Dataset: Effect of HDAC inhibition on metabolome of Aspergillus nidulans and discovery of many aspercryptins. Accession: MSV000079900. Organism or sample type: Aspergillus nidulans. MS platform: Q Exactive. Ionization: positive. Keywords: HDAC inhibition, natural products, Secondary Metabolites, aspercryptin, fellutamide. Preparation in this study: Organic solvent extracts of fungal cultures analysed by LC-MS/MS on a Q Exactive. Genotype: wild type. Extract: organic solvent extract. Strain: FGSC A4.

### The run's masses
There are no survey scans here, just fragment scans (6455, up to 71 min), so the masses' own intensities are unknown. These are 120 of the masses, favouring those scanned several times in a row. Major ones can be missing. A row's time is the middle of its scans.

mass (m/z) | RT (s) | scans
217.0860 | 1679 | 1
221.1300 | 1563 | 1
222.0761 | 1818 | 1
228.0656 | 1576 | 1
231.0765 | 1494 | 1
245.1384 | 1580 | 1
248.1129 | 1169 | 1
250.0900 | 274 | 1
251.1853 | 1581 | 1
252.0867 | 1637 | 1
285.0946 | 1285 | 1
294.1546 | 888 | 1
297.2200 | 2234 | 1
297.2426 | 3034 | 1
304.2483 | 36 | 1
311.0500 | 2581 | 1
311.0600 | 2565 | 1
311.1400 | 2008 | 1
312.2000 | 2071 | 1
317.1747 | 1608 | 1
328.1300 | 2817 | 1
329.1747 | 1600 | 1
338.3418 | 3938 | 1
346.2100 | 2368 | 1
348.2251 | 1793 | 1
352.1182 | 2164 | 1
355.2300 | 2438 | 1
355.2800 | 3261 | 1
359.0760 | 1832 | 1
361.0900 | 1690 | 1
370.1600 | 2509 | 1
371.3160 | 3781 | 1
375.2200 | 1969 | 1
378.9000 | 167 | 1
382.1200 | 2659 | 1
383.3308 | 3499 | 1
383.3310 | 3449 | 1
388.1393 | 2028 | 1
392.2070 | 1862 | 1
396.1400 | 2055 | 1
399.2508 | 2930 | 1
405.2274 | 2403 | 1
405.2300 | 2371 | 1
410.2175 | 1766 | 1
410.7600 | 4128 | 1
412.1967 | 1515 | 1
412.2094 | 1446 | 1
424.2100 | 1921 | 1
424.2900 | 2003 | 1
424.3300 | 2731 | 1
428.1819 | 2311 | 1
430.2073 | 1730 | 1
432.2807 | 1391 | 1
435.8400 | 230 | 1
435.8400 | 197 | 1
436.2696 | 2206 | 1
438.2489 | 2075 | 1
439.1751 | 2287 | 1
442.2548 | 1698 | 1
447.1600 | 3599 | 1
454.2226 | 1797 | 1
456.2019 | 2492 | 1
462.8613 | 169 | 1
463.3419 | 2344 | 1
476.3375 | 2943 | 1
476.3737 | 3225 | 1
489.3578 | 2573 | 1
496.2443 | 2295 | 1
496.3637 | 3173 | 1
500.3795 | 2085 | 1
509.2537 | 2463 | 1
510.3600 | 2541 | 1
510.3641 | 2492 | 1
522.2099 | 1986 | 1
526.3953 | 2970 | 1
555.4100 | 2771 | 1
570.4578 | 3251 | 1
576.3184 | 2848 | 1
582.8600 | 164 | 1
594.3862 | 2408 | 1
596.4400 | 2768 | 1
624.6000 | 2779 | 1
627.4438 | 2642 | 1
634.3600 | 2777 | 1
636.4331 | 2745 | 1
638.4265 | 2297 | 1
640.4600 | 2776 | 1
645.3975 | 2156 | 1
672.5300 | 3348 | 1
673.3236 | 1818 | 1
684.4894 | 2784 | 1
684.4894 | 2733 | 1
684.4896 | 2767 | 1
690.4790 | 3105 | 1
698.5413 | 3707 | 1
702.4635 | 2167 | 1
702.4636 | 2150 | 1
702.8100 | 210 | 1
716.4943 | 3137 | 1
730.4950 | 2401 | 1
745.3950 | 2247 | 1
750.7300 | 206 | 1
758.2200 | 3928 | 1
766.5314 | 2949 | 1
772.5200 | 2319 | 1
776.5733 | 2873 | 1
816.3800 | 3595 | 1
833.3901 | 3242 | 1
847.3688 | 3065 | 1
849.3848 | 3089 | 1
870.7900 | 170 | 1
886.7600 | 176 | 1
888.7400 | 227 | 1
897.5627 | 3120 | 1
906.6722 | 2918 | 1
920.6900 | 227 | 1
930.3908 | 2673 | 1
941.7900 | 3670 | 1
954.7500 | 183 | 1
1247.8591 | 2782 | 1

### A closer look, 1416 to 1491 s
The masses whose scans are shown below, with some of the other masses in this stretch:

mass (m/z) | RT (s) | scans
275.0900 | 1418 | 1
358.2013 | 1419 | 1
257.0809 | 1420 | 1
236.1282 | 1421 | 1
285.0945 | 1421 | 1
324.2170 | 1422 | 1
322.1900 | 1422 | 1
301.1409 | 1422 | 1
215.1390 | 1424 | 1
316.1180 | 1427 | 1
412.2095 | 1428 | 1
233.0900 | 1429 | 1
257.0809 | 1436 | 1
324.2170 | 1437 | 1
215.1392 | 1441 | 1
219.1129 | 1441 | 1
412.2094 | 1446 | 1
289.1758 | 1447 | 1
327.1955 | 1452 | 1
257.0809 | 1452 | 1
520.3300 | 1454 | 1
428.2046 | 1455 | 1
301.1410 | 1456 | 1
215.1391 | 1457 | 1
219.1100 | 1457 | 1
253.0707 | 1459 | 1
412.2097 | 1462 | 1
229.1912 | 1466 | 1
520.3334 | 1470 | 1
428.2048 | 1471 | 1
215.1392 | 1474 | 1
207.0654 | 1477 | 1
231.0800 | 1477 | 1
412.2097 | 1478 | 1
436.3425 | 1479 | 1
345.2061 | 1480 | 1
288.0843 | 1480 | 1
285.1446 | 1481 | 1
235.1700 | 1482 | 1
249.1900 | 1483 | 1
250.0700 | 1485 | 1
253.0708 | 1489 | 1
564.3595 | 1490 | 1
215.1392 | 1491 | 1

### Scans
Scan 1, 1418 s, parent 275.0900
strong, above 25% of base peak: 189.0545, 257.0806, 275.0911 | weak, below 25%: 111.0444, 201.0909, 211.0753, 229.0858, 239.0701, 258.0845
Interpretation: Assigned product ions: 257.0806 C15H13O4+, 229.0858 C14H13O3+, 201.0909 C13H13O2+, 189.0545 C11H9O3+. C15H15O5+; most likely C15H14O5 as [M+H]+. No structure assigned. Estimated probability 0.97.

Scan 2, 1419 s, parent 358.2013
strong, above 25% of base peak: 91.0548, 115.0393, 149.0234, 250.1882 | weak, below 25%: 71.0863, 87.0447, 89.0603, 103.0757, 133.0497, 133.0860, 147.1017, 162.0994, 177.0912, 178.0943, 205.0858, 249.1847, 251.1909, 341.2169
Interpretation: Peaks explained: 149.0234 C8H5O3+, 133.0497 C5H9O4+, 115.0393 C5H7O3+, 91.0548 C7H7+. C21H28NO4+; most likely C21H24O4 as [M+NH4]+. No structure assigned. Estimated probability 0.85.

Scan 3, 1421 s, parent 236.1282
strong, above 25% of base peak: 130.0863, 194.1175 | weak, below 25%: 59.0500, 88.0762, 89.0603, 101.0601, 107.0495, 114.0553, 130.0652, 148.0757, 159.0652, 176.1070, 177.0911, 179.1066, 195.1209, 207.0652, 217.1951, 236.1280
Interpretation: Precursor loses C2H2O to 194.1175. C13H18NO3+; most likely C13H17NO3 as [M+H]+. No structure assigned. Estimated probability 0.86.

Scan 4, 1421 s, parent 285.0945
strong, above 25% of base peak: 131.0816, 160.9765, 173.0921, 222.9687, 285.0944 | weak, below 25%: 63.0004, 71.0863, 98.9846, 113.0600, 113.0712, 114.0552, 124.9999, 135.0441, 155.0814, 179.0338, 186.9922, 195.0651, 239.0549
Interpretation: Low-mass fragments fit 173.0921 C7H13N2O3+, 131.0816 C5H11N2O2+, 114.0552 C5H8NO2+, 113.0712 C5H9N2O+, 113.0600 C6H9O2+. No formula scored well. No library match.

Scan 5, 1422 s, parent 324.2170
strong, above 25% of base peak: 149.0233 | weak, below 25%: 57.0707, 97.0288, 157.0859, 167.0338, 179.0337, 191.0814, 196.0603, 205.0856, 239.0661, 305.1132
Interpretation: C18H30NO4+; most likely C18H26O4 as [M+NH4]+. No structure assigned. Estimated probability 0.90.

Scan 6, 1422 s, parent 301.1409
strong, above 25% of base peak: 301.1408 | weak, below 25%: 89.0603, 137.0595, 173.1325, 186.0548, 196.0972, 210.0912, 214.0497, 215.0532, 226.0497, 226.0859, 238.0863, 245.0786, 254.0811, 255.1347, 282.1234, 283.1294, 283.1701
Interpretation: Precursor loses C4H8 to 245.0786. Ion formula probably C16H22NaO4+. This spectrum alone may not be enough to confirm it.

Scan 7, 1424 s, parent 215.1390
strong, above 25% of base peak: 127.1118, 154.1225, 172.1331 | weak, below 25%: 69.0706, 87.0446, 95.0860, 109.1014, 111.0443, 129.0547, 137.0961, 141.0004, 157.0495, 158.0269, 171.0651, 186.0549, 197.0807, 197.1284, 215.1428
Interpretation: C10H19N2O3+; most likely C10H18N2O3 as [M+H]+. No structure assigned. Estimated probability 0.97.

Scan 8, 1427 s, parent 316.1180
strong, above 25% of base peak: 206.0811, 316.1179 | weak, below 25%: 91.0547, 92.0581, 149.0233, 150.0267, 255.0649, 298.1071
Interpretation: Ion formula probably C17H18NO5+. Estimated probability 0.67.

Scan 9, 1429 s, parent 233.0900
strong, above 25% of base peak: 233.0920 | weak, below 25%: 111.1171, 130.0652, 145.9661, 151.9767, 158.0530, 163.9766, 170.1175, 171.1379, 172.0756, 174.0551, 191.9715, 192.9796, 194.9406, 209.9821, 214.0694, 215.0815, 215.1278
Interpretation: No formula scored well. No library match.

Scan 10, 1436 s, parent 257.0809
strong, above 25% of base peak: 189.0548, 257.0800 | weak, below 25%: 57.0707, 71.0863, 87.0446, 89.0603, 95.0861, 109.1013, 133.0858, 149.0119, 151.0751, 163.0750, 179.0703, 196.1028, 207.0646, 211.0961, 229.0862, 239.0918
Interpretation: Precursor loses CO to 229.0862. Low-mass fragments fit 95.0861 C7H11+, 89.0603 C4H9O2+, 87.0446 C4H7O2+, 71.0863 C5H11+, 57.0707 C4H9+. Often a marker: 89.0603 (polyethylene glycol unit); isomers are possible. No formula scored well. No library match.

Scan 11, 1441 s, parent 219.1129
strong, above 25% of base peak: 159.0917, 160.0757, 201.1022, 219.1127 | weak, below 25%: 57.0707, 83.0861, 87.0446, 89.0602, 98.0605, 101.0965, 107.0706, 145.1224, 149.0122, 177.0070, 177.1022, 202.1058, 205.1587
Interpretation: Precursor loses H2O to 201.1022, C2H2O to 177.1022, C2H4O2 to 159.0917. [M+H]+ of C12H14N2O2; a weak lead is N-Acetylserotonin, CC(=O)NCCc1c[nH]c2ccc(O)cc12 or something close to it. Estimated probability 0.69.
Ranked candidates for C12H14N2O2 [M+H]+:
  N-Acetylserotonin, CC(=O)NCCc1c[nH]c2ccc(O)cc12, p=29%
  other, p=71%

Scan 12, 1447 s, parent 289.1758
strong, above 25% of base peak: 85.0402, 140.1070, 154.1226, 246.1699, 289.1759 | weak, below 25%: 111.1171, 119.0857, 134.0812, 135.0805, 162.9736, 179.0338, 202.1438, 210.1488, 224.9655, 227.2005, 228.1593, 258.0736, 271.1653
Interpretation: Ion formula probably C13H25N2O5+. Estimated probability 0.75.

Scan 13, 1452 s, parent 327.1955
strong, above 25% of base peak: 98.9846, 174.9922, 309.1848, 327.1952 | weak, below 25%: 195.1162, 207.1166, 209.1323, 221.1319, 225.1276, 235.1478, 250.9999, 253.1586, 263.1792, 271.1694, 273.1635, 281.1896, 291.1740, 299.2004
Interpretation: Precursor loses H2O to 309.1848, CO to 299.2004, 2 H2O to 291.1740. Ion formula probably C21H27O3+.

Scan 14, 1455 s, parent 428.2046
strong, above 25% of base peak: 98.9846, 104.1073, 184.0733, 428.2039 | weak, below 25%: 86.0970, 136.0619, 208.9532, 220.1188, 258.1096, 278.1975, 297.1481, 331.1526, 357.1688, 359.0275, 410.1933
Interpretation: Probably LPC 9:1;O2, C17H34NO9P, as [M+H]+. Estimated probability 0.79.

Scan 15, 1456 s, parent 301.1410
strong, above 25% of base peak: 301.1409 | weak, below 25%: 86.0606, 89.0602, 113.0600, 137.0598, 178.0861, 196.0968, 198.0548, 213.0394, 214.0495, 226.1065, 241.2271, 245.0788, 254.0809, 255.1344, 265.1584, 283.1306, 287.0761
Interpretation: Likely calcium adduct ion: CaC10H26N2O4Na+. Estimated probability 0.55.

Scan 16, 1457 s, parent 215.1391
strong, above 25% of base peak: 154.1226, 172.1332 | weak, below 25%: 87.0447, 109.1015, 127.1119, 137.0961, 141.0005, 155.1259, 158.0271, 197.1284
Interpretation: Assigned ions: 172.1332 C9H18NO2+, 154.1226 C9H16NO+. C10H19N2O3+; most likely C10H18N2O3 as [M+H]+. No structure assigned. Estimated probability 0.98.

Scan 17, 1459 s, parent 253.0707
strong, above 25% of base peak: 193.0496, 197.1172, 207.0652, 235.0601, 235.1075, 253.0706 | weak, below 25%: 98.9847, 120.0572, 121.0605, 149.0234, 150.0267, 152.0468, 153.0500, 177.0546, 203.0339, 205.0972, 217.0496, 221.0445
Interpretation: Assigned product ions: 235.0601 C12H11O5+, 207.0652 C11H11O4+. C12H13O6+; most likely C12H12O6 as [M+H]+. No structure assigned. Estimated probability 0.97.

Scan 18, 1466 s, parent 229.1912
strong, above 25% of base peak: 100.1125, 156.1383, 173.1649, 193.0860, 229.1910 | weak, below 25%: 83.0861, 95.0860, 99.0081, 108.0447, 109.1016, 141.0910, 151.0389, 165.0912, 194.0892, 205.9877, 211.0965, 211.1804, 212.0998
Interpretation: Fragments: 173.1649 C9H21N2O+, 156.1383 C9H18NO+, 100.1125 C6H14N+. C12H25N2O2+; most likely C12H24N2O2 as [M+H]+. No structure assigned. Estimated probability 0.94.
Ranked candidates for C12H24N2O2 [M+H]+:
  N-[6-(propanoylamino)hexyl]propanamide, CCC(=O)NCCCCCCNC(=O)CC, p=53%
  other, p=47%

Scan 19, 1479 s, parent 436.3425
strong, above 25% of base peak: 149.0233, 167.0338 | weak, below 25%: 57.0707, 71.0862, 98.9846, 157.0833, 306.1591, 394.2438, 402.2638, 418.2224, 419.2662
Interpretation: Assigned product ions: 167.0338 C8H7O4+, 149.0233 C8H5O3+, 71.0862 C5H11+, 57.0707 C4H9+. C26H46NO4+; most likely C26H42O4 as [M+NH4]+. No structure assigned. Estimated probability 0.90.
Ranked candidates for C26H42O4 [M+NH4]+:
  Dinonyl phthalate, CCCCCCCCCOC(=O)c1ccccc1C(=O)OCCCCCCCCC, p=11%
  Octyl decyl phthalate, CCCCCCCCCCOC(=O)c1ccccc1C(=O)OCCCCCCCC, p=5%
  1-O-heptyl 2-O-undecyl benzene-1,2-dicarboxylate, CCCCCCCCCCCOC(=O)c1ccccc1C(=O)OCCCCCCC, p=4%
  bis(2-ethylheptyl) benzene-1,2-dicarboxylate, CCCCCC(CC)COC(=O)c1ccccc1C(=O)OCC(CC)CCCCC, p=3%
  other, p=77%

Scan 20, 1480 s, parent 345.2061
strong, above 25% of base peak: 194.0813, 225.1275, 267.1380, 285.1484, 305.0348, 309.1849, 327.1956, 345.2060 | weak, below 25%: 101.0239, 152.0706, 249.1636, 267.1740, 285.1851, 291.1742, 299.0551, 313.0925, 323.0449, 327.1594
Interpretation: Precursor loses H2O to 327.1956, 2 H2O to 309.1849, 3 H2O to 291.1742, C2H4O2 to 285.1851. C21H29O4+; most likely C21H28O4 as [M+H]+. No structure assigned. Estimated probability 0.71. Likely class: Steroids and steroid derivatives.
Ranked candidates for C21H28O4 [M+H]+:
  21-Deoxycortisone, CC(=O)C1(O)CCC2C3CCC4=CC(=O)CCC4(C)C3C(=O)CC21C, p=32%
  Anecortave, CC12CCC(=O)C=C1CCC1C2=CCC2(C)C1CCC2(O)C(=O)CO, p=12%
  CC12CCC(=O)C=C1C=CC1C2CCC2(C)C1CCC2(O)C(=O)CO, p=7%
  CC(=O)C1(O)CC(O)C2C3C=CC4=CC(=O)CCC4(C)C3CCC21C, p=5%
  other, p=44%

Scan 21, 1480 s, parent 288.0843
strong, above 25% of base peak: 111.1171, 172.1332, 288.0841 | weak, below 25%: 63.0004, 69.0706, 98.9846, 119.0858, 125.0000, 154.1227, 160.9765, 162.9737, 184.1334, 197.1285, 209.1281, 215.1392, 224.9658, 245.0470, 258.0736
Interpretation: Precursor loses CH2O to 258.0736. Fragments: 258.0736 C12H13NNaO4+, 119.0858 C9H11+, 69.0706 C5H9+. C13H15NNaO5+; most likely C13H15NO5 as [M+Na]+. No structure assigned.

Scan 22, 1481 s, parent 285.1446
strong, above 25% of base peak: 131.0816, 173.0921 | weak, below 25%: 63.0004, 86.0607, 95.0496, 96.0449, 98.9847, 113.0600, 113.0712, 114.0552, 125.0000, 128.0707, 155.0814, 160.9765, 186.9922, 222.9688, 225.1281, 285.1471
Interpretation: Fragments: 173.0921 C7H13N2O3+, 131.0816 C5H11N2O2+. Ion formula probably C13H21N2O5+. Estimated probability 0.73.
Ranked candidates for C13H22N2O6 [M+H-H2O]+:
  CC(=O)NC(CCCN(O)C(=O)C=C(C)CCO)C(=O)O, p=13%
  other, p=87%

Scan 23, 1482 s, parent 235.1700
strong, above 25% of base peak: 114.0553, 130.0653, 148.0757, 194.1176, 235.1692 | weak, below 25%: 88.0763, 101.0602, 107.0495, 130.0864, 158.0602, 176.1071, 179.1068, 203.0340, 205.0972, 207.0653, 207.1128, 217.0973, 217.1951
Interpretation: Ion formula probably C15H23O2+. This scan alone may not settle the call. Some main peaks are unassigned, so the spectrum may be mixed.

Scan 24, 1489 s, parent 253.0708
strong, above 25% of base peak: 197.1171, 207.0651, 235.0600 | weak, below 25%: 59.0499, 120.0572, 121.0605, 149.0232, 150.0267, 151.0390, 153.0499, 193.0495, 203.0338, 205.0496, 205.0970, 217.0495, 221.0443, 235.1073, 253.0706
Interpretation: C12H13O6+; most likely C12H12O6 as [M+H]+. No structure assigned. Estimated probability 0.97.

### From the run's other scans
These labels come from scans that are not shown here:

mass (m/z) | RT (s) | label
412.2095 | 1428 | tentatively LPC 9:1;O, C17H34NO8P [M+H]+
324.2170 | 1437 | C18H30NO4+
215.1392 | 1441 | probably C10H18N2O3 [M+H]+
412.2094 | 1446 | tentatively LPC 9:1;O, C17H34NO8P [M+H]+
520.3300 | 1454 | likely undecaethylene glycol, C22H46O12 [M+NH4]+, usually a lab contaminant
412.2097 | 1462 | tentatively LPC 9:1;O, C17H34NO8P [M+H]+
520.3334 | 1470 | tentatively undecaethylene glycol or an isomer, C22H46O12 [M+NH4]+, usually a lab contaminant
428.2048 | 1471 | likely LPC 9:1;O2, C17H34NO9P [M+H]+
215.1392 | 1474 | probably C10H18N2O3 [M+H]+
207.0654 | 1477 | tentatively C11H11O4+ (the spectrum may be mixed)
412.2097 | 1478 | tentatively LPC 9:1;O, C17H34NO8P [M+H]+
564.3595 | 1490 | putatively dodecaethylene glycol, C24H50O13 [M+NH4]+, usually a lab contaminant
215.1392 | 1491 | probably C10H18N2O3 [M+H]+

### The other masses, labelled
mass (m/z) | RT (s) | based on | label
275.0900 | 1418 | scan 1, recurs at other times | probably C15H14O5 [M+H]+ (perhaps background, or a peak's tail)
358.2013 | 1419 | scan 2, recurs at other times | probably C21H24O4 [M+NH4]+ (perhaps background, or a peak's tail)
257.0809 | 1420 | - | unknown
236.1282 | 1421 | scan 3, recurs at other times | probably C13H17NO3 [M+H]+ (perhaps background, or a peak's tail)
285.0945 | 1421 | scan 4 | unknown
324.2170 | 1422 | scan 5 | probably C18H26O4 [M+NH4]+
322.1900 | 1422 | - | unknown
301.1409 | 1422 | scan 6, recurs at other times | tentatively C16H22NaO4+ (perhaps background, or a peak's tail)
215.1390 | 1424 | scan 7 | probably C10H18N2O3 [M+H]+
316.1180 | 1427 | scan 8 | tentatively C17H18NO5+
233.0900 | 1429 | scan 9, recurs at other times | unknown (perhaps background, or a peak's tail)
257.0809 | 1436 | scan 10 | unknown
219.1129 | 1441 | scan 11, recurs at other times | tentatively N-Acetylserotonin or an isomer, C12H14N2O2 [M+H]+ (perhaps background, or a peak's tail)
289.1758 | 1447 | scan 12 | tentatively C13H25N2O5+
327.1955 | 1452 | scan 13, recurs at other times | tentatively C21H27O3+ (perhaps background, or a peak's tail)
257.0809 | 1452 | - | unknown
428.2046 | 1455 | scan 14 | likely LPC 9:1;O2, C17H34NO9P [M+H]+
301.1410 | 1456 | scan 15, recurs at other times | probably a calcium adduct ion (perhaps background, or a peak's tail)
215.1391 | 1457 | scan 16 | probably C10H18N2O3 [M+H]+
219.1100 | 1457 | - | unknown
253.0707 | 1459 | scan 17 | probably C12H12O6 [M+H]+
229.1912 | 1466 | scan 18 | probably C12H24N2O2 [M+H]+
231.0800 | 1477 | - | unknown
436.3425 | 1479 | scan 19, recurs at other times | probably C26H42O4 [M+NH4]+ (perhaps background, or a peak's tail)
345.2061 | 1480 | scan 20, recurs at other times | probably C21H28O4 [M+H]+ (perhaps background, or a peak's tail)
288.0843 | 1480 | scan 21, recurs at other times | probably C13H15NO5 [M+Na]+ (perhaps background, or a peak's tail)
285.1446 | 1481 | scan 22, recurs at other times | tentatively C13H21N2O5+ (perhaps background, or a peak's tail)
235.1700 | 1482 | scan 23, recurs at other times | tentatively C15H23O2+ (the spectrum may be mixed) (perhaps background, or a peak's tail)
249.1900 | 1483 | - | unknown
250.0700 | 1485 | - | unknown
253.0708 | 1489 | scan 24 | probably C12H12O6 [M+H]+